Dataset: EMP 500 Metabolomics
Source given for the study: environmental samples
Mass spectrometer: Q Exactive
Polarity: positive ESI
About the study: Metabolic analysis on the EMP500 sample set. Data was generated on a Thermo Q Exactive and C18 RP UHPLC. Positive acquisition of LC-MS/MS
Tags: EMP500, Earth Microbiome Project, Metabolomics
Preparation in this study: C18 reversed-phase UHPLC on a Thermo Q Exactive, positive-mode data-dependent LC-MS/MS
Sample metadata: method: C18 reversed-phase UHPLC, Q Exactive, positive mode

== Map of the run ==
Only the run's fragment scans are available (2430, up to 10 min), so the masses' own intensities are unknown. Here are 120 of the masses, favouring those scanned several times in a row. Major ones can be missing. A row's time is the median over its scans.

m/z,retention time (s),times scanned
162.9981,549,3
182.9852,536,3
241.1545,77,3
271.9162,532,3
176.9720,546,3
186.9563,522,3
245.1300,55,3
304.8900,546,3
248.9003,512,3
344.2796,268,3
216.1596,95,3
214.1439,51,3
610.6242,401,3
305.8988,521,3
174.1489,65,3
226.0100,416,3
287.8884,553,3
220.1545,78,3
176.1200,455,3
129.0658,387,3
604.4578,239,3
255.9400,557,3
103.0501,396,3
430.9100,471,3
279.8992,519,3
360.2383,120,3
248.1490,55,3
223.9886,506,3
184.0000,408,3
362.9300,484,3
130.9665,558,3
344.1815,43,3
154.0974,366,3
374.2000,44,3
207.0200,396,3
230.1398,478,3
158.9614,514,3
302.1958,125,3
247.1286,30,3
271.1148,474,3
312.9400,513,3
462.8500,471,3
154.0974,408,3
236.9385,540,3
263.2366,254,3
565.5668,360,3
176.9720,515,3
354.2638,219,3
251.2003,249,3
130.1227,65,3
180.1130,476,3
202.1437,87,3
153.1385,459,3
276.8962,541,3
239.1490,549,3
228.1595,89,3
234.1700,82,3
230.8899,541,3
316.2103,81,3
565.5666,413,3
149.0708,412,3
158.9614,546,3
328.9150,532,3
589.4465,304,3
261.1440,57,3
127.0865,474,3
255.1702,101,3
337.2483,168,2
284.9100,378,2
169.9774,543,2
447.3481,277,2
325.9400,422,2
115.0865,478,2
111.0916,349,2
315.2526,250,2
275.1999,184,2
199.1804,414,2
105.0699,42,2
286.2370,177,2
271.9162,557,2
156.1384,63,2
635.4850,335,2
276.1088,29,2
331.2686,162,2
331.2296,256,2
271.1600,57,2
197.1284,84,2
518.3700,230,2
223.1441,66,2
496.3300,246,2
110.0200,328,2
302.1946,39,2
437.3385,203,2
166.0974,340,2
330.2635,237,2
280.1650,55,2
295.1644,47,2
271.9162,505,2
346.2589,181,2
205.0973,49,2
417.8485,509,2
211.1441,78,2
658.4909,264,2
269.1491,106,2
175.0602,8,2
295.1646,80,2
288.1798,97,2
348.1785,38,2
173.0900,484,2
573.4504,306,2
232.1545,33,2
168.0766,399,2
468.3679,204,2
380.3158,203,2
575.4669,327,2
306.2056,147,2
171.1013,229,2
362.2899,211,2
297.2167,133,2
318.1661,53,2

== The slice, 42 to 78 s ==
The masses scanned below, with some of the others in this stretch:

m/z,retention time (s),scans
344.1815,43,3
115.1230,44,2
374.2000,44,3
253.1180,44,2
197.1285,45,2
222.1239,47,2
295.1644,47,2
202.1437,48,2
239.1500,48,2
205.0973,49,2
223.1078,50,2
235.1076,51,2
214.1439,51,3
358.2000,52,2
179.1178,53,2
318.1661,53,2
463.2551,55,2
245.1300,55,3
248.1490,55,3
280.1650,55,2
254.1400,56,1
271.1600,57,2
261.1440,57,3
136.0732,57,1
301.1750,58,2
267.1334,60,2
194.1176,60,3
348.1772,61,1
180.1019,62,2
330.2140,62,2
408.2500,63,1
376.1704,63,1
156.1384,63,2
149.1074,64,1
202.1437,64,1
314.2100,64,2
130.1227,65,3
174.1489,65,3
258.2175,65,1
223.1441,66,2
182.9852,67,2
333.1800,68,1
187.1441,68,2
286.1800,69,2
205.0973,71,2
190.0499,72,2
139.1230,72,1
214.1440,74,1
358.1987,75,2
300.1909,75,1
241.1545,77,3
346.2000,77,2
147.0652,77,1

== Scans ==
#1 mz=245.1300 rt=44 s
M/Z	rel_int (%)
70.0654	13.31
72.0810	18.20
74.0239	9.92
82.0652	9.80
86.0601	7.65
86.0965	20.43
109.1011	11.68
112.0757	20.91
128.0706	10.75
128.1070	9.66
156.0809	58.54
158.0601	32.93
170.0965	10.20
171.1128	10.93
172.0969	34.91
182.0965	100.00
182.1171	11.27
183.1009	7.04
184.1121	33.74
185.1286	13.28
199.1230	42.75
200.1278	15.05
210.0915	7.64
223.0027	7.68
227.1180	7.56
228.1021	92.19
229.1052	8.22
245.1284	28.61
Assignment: Likely formula C14H16N2O2 ([M+H]+, ion C14H17N2O2+).
Ranked candidates for C14H16N2O2 [M+H]+:
6-(1H-indol-3-yl)piperidine-2-carboxylic acid, O=C(O)C1CCCC(c2c[nH]c3ccccc23)N1 (0.44)
6-(1H-indol-2-yl)piperidine-2-carboxylic acid, O=C(O)C1CCCC(c2cc3ccccc3[nH]2)N1 (0.07)
2-amino-2-[1-(1H-indol-3-ylmethyl)cyclopropyl]acetic acid, NC(C(=O)O)C1(Cc2c[nH]c3ccccc23)CC1 (0.07)
not listed (0.42)
Annotated peaks:
70.0654 C4H8N+
72.0810 C4H10N+
74.0239 C2H4NO2+
82.0652 C5H8N+
86.0601 C4H8NO+
86.0965 C5H12N+
109.1011 C8H13+
112.0757 C6H10NO+
128.0706 C6H10NO2+
156.0809 C11H10N+
158.0601 C10H8NO+
170.0965 C12H12N+
182.0965 C13H12N+
184.1121 C13H14N+
199.1230 C13H15N2+
210.0915 C14H12NO+
227.1180 C14H15N2O+
228.1021 C14H14NO2+
245.1284 C14H17N2O2+ precursor

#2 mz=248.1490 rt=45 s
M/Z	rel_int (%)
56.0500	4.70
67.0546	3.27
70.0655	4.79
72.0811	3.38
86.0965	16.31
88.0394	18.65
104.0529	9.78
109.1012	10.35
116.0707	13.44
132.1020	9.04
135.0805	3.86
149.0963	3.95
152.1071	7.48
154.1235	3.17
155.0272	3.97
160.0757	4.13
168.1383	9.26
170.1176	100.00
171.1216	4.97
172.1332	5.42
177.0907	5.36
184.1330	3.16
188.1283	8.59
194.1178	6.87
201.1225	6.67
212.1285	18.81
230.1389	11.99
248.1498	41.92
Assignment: Likely formula C11H21NO5 ([M+H]+, ion C11H22NO5+). Class: Carboxylic acids and derivatives.
Annotated peaks:
56.0500 C3H6N+
70.0655 C4H8N+
86.0965 C5H12N+
88.0394 C3H6NO2+
109.1012 C8H13+
116.0707 C5H10NO2+
132.1020 C6H14NO2+
152.1071 C9H14NO+
160.0757 C10H10NO+
168.1383 C10H18NO+
170.1176 C9H16NO2+
172.1332 C9H18NO2+
177.0907 C11H13O2+
188.1283 C9H18NO3+
194.1178 C11H16NO2+
212.1285 C11H18NO3+
230.1389 C11H20NO4+
248.1498 C11H22NO5+ precursor

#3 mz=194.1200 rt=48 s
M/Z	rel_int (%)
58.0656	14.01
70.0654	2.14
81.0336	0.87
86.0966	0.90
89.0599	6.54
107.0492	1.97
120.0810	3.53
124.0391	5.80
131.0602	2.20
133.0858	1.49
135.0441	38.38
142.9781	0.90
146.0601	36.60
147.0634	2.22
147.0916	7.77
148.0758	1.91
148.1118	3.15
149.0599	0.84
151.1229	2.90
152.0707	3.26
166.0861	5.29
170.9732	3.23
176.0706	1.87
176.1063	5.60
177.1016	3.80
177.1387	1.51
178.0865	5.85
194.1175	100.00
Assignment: By mass alone: 89.0599 C4H9O2+, 58.0656 C3H8N+.

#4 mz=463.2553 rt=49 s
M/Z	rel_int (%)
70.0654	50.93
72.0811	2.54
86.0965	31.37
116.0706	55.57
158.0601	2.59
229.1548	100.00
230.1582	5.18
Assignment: Ion formula probably C23H35N4O6+.
Annotated peaks:
70.0654 C4H8N+
86.0965 C5H12N+
116.0706 C5H10NO2+
229.1548 C11H21N2O3+

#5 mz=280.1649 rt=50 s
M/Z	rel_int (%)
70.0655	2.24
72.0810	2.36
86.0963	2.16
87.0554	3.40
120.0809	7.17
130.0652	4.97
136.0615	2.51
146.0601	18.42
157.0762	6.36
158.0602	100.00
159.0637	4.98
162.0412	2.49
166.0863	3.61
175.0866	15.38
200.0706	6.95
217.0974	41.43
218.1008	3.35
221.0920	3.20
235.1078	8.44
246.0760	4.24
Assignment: By mass alone: 120.0809 C8H10N+.

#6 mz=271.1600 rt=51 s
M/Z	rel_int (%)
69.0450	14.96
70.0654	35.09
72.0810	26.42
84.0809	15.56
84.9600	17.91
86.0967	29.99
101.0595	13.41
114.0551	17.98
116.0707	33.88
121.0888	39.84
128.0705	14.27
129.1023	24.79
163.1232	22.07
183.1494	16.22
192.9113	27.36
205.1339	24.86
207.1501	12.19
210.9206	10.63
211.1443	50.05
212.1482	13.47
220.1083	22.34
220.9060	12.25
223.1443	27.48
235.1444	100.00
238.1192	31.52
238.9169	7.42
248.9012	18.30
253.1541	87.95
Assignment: By mass alone: 163.1232 C10H15N2+, 86.0967 C5H12N+, 84.0809 C5H10N+, 72.0810 C4H10N+, 70.0654 C4H8N+, 69.0450 C3H5N2+.

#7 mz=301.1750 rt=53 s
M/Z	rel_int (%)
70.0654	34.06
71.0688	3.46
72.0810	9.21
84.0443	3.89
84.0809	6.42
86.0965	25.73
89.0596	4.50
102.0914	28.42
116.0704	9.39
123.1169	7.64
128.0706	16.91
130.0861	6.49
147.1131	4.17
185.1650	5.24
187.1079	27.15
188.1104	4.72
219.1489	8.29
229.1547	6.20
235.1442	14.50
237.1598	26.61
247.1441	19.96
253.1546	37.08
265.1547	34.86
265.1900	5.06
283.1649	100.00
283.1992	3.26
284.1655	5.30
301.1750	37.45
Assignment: Composition C14H25N2O5+; not identified further.
Annotated peaks:
70.0654 C4H8N+
72.0810 C4H10N+
84.0809 C5H10N+
86.0965 C5H12N+
89.0596 C4H9O2+
102.0914 C5H12NO+
116.0704 C5H10NO2+
123.1169 C9H15+
128.0706 C6H10NO2+
130.0861 C6H12NO2+
147.1131 C6H15N2O2+
185.1650 C10H21N2O+
187.1079 C8H15N2O3+
219.1489 C13H19N2O+
229.1547 C11H21N2O3+
235.1442 C13H19N2O2+
237.1598 C13H21N2O2+
247.1441 C14H19N2O2+
253.1546 C13H21N2O3+
265.1547 C14H21N2O3+
283.1649 C14H23N2O4+
301.1750 C14H25N2O5+ precursor

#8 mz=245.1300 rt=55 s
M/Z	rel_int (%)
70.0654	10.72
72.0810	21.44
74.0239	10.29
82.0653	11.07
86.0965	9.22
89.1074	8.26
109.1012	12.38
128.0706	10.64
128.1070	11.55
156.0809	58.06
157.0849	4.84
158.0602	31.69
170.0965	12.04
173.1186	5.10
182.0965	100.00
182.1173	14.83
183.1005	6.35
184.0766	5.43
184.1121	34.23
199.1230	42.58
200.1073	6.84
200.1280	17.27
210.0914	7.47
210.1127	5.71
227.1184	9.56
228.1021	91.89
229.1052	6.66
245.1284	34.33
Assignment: Likely formula C14H16N2O2 ([M+H]+, ion C14H17N2O2+).
Ranked candidates for C14H16N2O2 [M+H]+:
6-(1H-indol-3-yl)piperidine-2-carboxylic acid, O=C(O)C1CCCC(c2c[nH]c3ccccc23)N1 (0.44)
6-(1H-indol-2-yl)piperidine-2-carboxylic acid, O=C(O)C1CCCC(c2cc3ccccc3[nH]2)N1 (0.07)
2-amino-2-[1-(1H-indol-3-ylmethyl)cyclopropyl]acetic acid, NC(C(=O)O)C1(Cc2c[nH]c3ccccc23)CC1 (0.07)
not listed (0.42)
Annotated peaks:
70.0654 C4H8N+
72.0810 C4H10N+
74.0239 C2H4NO2+
82.0653 C5H8N+
86.0965 C5H12N+
109.1012 C8H13+
128.0706 C6H10NO2+
156.0809 C11H10N+
158.0602 C10H8NO+
170.0965 C12H12N+
182.0965 C13H12N+
184.0766 C12H10NO+
184.1121 C13H14N+
199.1230 C13H15N2+
200.1073 C13H14NO+
210.0914 C14H12NO+
227.1184 C14H15N2O+
228.1021 C14H14NO2+
245.1284 C14H17N2O2+ precursor

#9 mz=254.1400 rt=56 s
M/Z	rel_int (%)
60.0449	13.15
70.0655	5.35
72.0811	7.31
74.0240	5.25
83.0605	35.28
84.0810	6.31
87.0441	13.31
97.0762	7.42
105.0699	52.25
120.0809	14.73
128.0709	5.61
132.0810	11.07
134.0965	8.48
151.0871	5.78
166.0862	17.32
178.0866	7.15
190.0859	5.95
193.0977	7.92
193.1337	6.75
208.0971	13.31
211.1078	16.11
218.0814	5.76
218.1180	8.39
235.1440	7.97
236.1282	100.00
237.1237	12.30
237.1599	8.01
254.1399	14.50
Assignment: Ion formula probably C13H20NO4+. A better scan would help confirm this.
Annotated peaks:
60.0449 C2H6NO+
70.0655 C4H8N+
72.0811 C4H10N+
74.0240 C2H4NO2+
84.0810 C5H10N+
87.0441 C4H7O2+
105.0699 C8H9+
120.0809 C8H10N+
128.0709 C6H10NO2+
132.0810 C9H10N+
134.0965 C9H12N+
166.0862 C9H12NO2+
178.0866 C10H12NO2+
190.0859 C11H12NO2+
208.0971 C11H14NO3+
218.1180 C13H16NO2+
236.1282 C13H18NO3+
254.1399 C13H20NO4+ precursor

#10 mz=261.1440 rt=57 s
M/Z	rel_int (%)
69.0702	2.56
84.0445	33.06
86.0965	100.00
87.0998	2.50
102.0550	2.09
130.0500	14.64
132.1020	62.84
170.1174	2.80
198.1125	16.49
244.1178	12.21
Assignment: [M+H]+, C11H20N2O5, CC(C)CC(NC(=O)CCC(N)C(=O)O)C(=O)O, gamma-Glutamylleucine [level 2] Stereochemistry is not determined.
Annotated peaks:
84.0445 C4H6NO+
86.0965 C5H12N+
102.0550 C4H8NO2+
130.0500 C5H8NO3+
132.1020 C6H14NO2+
170.1174 C9H16NO2+
198.1125 C10H16NO3+
244.1178 C11H18NO5+

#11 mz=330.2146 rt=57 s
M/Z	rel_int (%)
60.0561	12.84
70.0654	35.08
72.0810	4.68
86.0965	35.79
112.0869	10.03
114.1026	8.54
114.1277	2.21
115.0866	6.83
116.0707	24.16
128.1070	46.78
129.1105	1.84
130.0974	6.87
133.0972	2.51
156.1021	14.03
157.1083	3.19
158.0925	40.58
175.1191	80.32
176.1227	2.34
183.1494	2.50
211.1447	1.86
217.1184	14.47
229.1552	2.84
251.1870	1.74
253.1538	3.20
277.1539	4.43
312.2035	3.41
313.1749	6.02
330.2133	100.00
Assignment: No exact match. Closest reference: isoleucylarginine, CCC(C)C(N)C(=O)NC(CCCN=C(N)N)C(=O)O ([M+H]+ 288.2030), shifted by +42.0106 (+C2H2O). So [M+H]+ of C14H27N5O4. The scaffold is a hypothesis.
Annotated peaks:
70.0654 C4H8N+
72.0810 C4H10N+
86.0965 C5H12N+
112.0869 C5H10N3+
114.1026 C5H12N3+
115.0866 C5H11N2O+
116.0707 C5H10NO2+
128.1070 C7H14NO+
130.0974 C5H12N3O+
133.0972 C5H13N2O2+
158.0925 C6H12N3O2+
175.1191 C6H15N4O2+
183.1494 C10H19N2O+
211.1447 C11H19N2O2+
229.1552 C11H21N2O3+
253.1538 C13H21N2O3+
312.2035 C14H26N5O3+
330.2133 C14H28N5O4+ precursor

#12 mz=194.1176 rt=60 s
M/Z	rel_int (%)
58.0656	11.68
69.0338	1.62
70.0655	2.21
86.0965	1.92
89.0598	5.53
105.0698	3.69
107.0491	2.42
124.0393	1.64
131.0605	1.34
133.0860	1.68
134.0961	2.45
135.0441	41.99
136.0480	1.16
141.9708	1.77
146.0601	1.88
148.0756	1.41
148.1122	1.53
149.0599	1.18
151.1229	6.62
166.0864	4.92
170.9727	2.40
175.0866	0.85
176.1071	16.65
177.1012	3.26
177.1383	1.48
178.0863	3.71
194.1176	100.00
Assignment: Composition C11H16NO2+; not identified further. May be an in-source fragment.
Annotated peaks:
58.0656 C3H8N+
70.0655 C4H8N+
86.0965 C5H12N+
105.0698 C8H9+
107.0491 C7H7O+
134.0961 C9H12N+
135.0441 C8H7O2+
146.0601 C9H8NO+
166.0864 C9H12NO2+
176.1071 C11H14NO+
178.0863 C10H12NO2+
194.1176 C11H16NO2+ precursor

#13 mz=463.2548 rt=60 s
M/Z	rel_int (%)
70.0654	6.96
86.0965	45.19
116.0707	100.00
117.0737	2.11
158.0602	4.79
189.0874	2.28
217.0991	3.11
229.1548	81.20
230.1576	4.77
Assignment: Ion formula probably C23H35N4O6+.
Annotated peaks:
70.0654 C4H8N+
86.0965 C5H12N+
116.0707 C5H10NO2+
158.0602 C10H8NO+
229.1548 C11H21N2O3+

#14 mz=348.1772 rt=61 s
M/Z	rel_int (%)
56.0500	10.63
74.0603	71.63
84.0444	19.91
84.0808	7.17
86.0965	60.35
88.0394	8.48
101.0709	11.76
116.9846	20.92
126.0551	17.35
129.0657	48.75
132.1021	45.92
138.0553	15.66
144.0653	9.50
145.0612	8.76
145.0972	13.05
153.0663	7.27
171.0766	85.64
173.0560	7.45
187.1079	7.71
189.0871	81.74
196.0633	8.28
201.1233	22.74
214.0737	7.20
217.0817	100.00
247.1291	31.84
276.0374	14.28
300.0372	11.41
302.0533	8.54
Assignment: [M+H]+ of C14H25N3O7; a weak lead is Thr-Asp-Ile, CCC(C)C(NC(=O)C(CC(=O)O)NC(=O)C(N)C(C)O)C(=O)O or something close to it. Class: Polypeptides.
Ranked candidates for C14H25N3O7 [M+H]+:
Thr-Asp-Ile, CCC(C)C(NC(=O)C(CC(=O)O)NC(=O)C(N)C(C)O)C(=O)O (0.29)
Thr-Asp-Leu, CC(C)CC(NC(=O)C(CC(=O)O)NC(=O)C(N)C(C)O)C(=O)O (0.10)
not listed (0.61)
Annotated peaks:
56.0500 C3H6N+
74.0603 C3H8NO+
84.0444 C4H6NO+
84.0808 C5H10N+
86.0965 C5H12N+
88.0394 C3H6NO2+
101.0709 C4H9N2O+
126.0551 C6H8NO2+
129.0657 C5H9N2O2+
132.1021 C6H14NO2+
138.0553 C7H8NO2+
144.0653 C6H10NO3+
145.0612 C5H9N2O3+
145.0972 C6H13N2O2+
153.0663 C7H9N2O2+
171.0766 C7H11N2O3+
173.0560 C6H9N2O4+
187.1079 C8H15N2O3+
189.0871 C7H13N2O4+
201.1233 C9H17N2O3+
217.0817 C8H13N2O5+
247.1291 C10H19N2O5+

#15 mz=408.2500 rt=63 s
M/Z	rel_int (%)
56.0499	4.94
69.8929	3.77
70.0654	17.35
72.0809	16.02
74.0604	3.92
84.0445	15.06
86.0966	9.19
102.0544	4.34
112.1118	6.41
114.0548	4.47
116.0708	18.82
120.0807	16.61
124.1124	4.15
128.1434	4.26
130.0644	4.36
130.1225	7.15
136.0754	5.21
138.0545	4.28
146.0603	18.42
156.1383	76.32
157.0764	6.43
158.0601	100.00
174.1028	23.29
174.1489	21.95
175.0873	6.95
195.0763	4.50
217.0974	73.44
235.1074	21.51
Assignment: By mass alone: 157.0764 C10H9N2+, 120.0807 C8H10N+, 116.0708 C5H10NO2+, 112.1118 C7H14N+, 86.0966 C5H12N+, 84.0445 C4H6NO+, 72.0809 C4H10N+, 70.0654 C4H8N+. Candidate ion formulas, none certain: C21H34N3O5+ 0.10.

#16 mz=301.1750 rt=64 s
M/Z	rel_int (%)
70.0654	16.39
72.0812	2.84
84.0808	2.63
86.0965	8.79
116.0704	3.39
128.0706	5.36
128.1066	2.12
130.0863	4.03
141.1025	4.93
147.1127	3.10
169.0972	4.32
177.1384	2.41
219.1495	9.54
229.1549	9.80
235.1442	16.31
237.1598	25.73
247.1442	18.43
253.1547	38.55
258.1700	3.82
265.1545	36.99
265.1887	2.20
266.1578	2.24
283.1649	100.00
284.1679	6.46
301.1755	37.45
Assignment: Composition C14H25N2O5+; not identified further.
Annotated peaks:
70.0654 C4H8N+
86.0965 C5H12N+
128.0706 C6H10NO2+
130.0863 C6H12NO2+
141.1025 C7H13N2O+
169.0972 C8H13N2O2+
219.1495 C13H19N2O+
229.1549 C11H21N2O3+
235.1442 C13H19N2O2+
237.1598 C13H21N2O2+
247.1442 C14H19N2O2+
253.1547 C13H21N2O3+
265.1545 C14H21N2O3+
283.1649 C14H23N2O4+
301.1755 C14H25N2O5+ precursor

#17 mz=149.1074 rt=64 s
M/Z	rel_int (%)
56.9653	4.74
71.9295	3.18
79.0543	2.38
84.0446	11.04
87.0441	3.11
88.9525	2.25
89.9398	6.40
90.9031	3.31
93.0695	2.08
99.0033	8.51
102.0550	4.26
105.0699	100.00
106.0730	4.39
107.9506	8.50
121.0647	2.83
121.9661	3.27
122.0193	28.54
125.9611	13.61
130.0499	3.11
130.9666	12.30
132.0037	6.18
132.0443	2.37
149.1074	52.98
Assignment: Ion formula probably C9H13N2+.
Annotated peaks:
105.0699 C8H9+
149.1074 C9H13N2+ precursor

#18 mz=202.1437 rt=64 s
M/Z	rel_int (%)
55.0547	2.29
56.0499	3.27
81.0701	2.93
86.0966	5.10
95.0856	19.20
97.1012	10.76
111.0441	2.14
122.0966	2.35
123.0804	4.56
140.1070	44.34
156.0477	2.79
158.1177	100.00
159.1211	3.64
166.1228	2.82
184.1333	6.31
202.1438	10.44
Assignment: Composition C10H20NO3+; not identified further.
Annotated peaks:
86.0966 C5H12N+
95.0856 C7H11+
97.1012 C7H13+
123.0804 C8H11O+
140.1070 C8H14NO+
158.1177 C8H16NO2+
184.1333 C10H18NO2+
202.1438 C10H20NO3+ precursor

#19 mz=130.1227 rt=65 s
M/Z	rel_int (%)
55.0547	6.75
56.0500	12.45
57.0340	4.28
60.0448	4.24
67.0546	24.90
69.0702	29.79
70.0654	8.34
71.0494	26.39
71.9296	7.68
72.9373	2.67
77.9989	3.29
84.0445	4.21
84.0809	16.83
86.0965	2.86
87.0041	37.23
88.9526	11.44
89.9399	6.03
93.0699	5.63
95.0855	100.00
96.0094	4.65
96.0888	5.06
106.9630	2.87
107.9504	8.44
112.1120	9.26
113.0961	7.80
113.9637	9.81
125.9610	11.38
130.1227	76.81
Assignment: Composition C7H16NO+; not identified further.
Annotated peaks:
55.0547 C4H7+
56.0500 C3H6N+
57.0340 C3H5O+
60.0448 C2H6NO+
67.0546 C5H7+
69.0702 C5H9+
70.0654 C4H8N+
71.0494 C4H7O+
84.0809 C5H10N+
95.0855 C7H11+
112.1120 C7H14N+
113.0961 C7H13O+
130.1227 C7H16NO+ precursor

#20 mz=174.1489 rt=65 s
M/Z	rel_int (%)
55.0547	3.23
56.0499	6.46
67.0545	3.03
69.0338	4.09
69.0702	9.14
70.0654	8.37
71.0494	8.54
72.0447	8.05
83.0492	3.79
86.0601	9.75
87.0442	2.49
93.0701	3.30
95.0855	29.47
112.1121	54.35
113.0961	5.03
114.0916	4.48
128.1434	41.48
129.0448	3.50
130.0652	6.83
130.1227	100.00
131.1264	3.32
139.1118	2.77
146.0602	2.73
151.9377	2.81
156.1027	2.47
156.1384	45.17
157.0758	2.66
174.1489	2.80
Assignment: Composition C9H20NO2+; not identified further.
Annotated peaks:
56.0499 C3H6N+
69.0338 C4H5O+
69.0702 C5H9+
70.0654 C4H8N+
71.0494 C4H7O+
72.0447 C3H6NO+
86.0601 C4H8NO+
95.0855 C7H11+
112.1121 C7H14N+
113.0961 C7H13O+
114.0916 C6H12NO+
128.1434 C8H18N+
130.1227 C7H16NO+
156.1384 C9H18NO+
174.1489 C9H20NO2+ precursor

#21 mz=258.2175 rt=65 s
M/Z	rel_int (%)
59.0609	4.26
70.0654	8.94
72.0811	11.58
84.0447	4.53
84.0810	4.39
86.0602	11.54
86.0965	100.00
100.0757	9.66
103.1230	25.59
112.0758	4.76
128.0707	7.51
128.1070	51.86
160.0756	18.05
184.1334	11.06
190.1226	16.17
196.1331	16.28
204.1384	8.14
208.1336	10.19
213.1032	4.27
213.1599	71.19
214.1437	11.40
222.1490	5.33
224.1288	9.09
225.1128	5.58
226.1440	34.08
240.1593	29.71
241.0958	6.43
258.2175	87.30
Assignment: Likely formula C13H27N3O2 ([M+H]+, ion C13H28N3O2+). Class: Carboxylic acids and derivatives. A better scan would help confirm this.
Ranked candidates for C13H27N3O2 [M+H]+:
CCC(C)C(NC(C)=O)C(=O)NCCCCCN (in silico) (0.08)
CC(=O)NC(CC(C)C)C(=O)NCCCCCN (in silico) (0.04)
not listed (0.88)
Annotated peaks:
59.0609 C2H7N2+
70.0654 C4H8N+
72.0811 C4H10N+
84.0447 C4H6NO+
84.0810 C5H10N+
86.0602 C4H8NO+
86.0965 C5H12N+
100.0757 C5H10NO+
103.1230 C5H15N2+
112.0758 C6H10NO+
128.0707 C6H10NO2+
128.1070 C7H14NO+
184.1334 C10H18NO2+
213.1599 C11H21N2O2+
258.2175 C13H28N3O2+ precursor

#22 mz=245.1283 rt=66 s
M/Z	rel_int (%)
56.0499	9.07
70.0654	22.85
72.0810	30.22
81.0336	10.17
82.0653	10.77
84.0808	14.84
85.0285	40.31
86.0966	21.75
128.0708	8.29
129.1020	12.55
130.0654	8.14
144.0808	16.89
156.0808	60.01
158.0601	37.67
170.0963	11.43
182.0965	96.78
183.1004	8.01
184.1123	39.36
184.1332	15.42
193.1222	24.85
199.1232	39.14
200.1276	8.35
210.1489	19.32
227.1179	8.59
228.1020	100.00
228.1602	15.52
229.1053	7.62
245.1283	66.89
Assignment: Composition C14H17N2O2+; not identified further.
Annotated peaks:
56.0499 C3H6N+
70.0654 C4H8N+
72.0810 C4H10N+
81.0336 C5H5O+
82.0653 C5H8N+
84.0808 C5H10N+
85.0285 C4H5O2+
86.0966 C5H12N+
128.0708 C6H10NO2+
129.1020 C6H13N2O+
130.0654 C9H8N+
144.0808 C10H10N+
156.0808 C11H10N+
158.0601 C10H8NO+
170.0963 C12H12N+
182.0965 C13H12N+
184.1123 C13H14N+
199.1232 C13H15N2+
227.1179 C14H15N2O+
228.1020 C14H14NO2+
245.1283 C14H17N2O2+ precursor

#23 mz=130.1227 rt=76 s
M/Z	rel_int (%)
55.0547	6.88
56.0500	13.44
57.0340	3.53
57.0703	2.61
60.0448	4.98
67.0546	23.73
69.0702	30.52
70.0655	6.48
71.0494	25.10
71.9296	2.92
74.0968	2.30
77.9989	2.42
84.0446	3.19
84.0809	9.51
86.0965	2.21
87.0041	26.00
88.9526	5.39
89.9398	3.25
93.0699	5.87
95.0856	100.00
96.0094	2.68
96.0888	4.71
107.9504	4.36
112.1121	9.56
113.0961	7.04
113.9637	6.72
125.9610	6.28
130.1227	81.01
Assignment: Composition C7H16NO+; not identified further.
Annotated peaks:
55.0547 C4H7+
56.0500 C3H6N+
60.0448 C2H6NO+
67.0546 C5H7+
69.0702 C5H9+
70.0655 C4H8N+
71.0494 C4H7O+
84.0809 C5H10N+
95.0856 C7H11+
112.1121 C7H14N+
113.0961 C7H13O+
130.1227 C7H16NO+ precursor

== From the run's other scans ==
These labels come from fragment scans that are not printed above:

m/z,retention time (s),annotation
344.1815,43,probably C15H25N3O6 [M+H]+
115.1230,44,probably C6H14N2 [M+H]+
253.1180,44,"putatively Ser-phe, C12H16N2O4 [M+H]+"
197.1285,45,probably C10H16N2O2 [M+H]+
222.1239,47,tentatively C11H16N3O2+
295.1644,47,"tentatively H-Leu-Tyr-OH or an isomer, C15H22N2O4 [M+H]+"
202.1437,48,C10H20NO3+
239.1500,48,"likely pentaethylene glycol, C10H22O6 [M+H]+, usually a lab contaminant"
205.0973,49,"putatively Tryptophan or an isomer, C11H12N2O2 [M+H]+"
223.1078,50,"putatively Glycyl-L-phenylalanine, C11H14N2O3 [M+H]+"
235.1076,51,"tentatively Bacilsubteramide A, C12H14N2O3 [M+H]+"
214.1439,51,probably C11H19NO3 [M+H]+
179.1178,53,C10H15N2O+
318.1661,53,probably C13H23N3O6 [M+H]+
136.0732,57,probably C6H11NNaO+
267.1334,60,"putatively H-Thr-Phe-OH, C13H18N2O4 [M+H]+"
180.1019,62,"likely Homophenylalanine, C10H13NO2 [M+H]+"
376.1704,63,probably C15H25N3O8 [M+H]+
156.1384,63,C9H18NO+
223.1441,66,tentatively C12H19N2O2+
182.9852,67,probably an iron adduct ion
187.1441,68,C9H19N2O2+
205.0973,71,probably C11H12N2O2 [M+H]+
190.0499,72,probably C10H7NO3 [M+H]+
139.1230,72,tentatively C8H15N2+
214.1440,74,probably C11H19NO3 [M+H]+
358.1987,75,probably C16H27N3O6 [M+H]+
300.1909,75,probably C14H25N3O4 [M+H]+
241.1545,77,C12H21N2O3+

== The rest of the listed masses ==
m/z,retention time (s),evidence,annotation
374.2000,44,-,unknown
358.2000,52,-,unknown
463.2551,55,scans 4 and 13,tentatively C23H35N4O6+
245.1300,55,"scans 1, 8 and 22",probably C14H16N2O2 [M+H]+
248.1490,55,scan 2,probably C11H21NO5 [M+H]+
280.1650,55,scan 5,unknown
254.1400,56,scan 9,tentatively C13H20NO4+
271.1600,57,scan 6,unknown
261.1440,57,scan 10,"putatively gamma-Glutamylleucine or an isomer, C11H20N2O5 [M+H]+"
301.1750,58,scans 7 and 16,C14H25N2O5+
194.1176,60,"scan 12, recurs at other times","C11H16NO2+ (perhaps background, or a peak's tail)"
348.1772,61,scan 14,"tentatively Thr-Asp-Ile or an isomer, C14H25N3O7 [M+H]+"
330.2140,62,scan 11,probably C14H27N5O4 [M+H]+
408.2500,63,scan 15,unknown
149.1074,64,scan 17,tentatively C9H13N2+
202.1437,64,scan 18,C10H20NO3+
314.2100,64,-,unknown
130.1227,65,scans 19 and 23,C7H16NO+
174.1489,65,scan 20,C9H20NO2+
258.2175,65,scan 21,probably C13H27N3O2 [M+H]+
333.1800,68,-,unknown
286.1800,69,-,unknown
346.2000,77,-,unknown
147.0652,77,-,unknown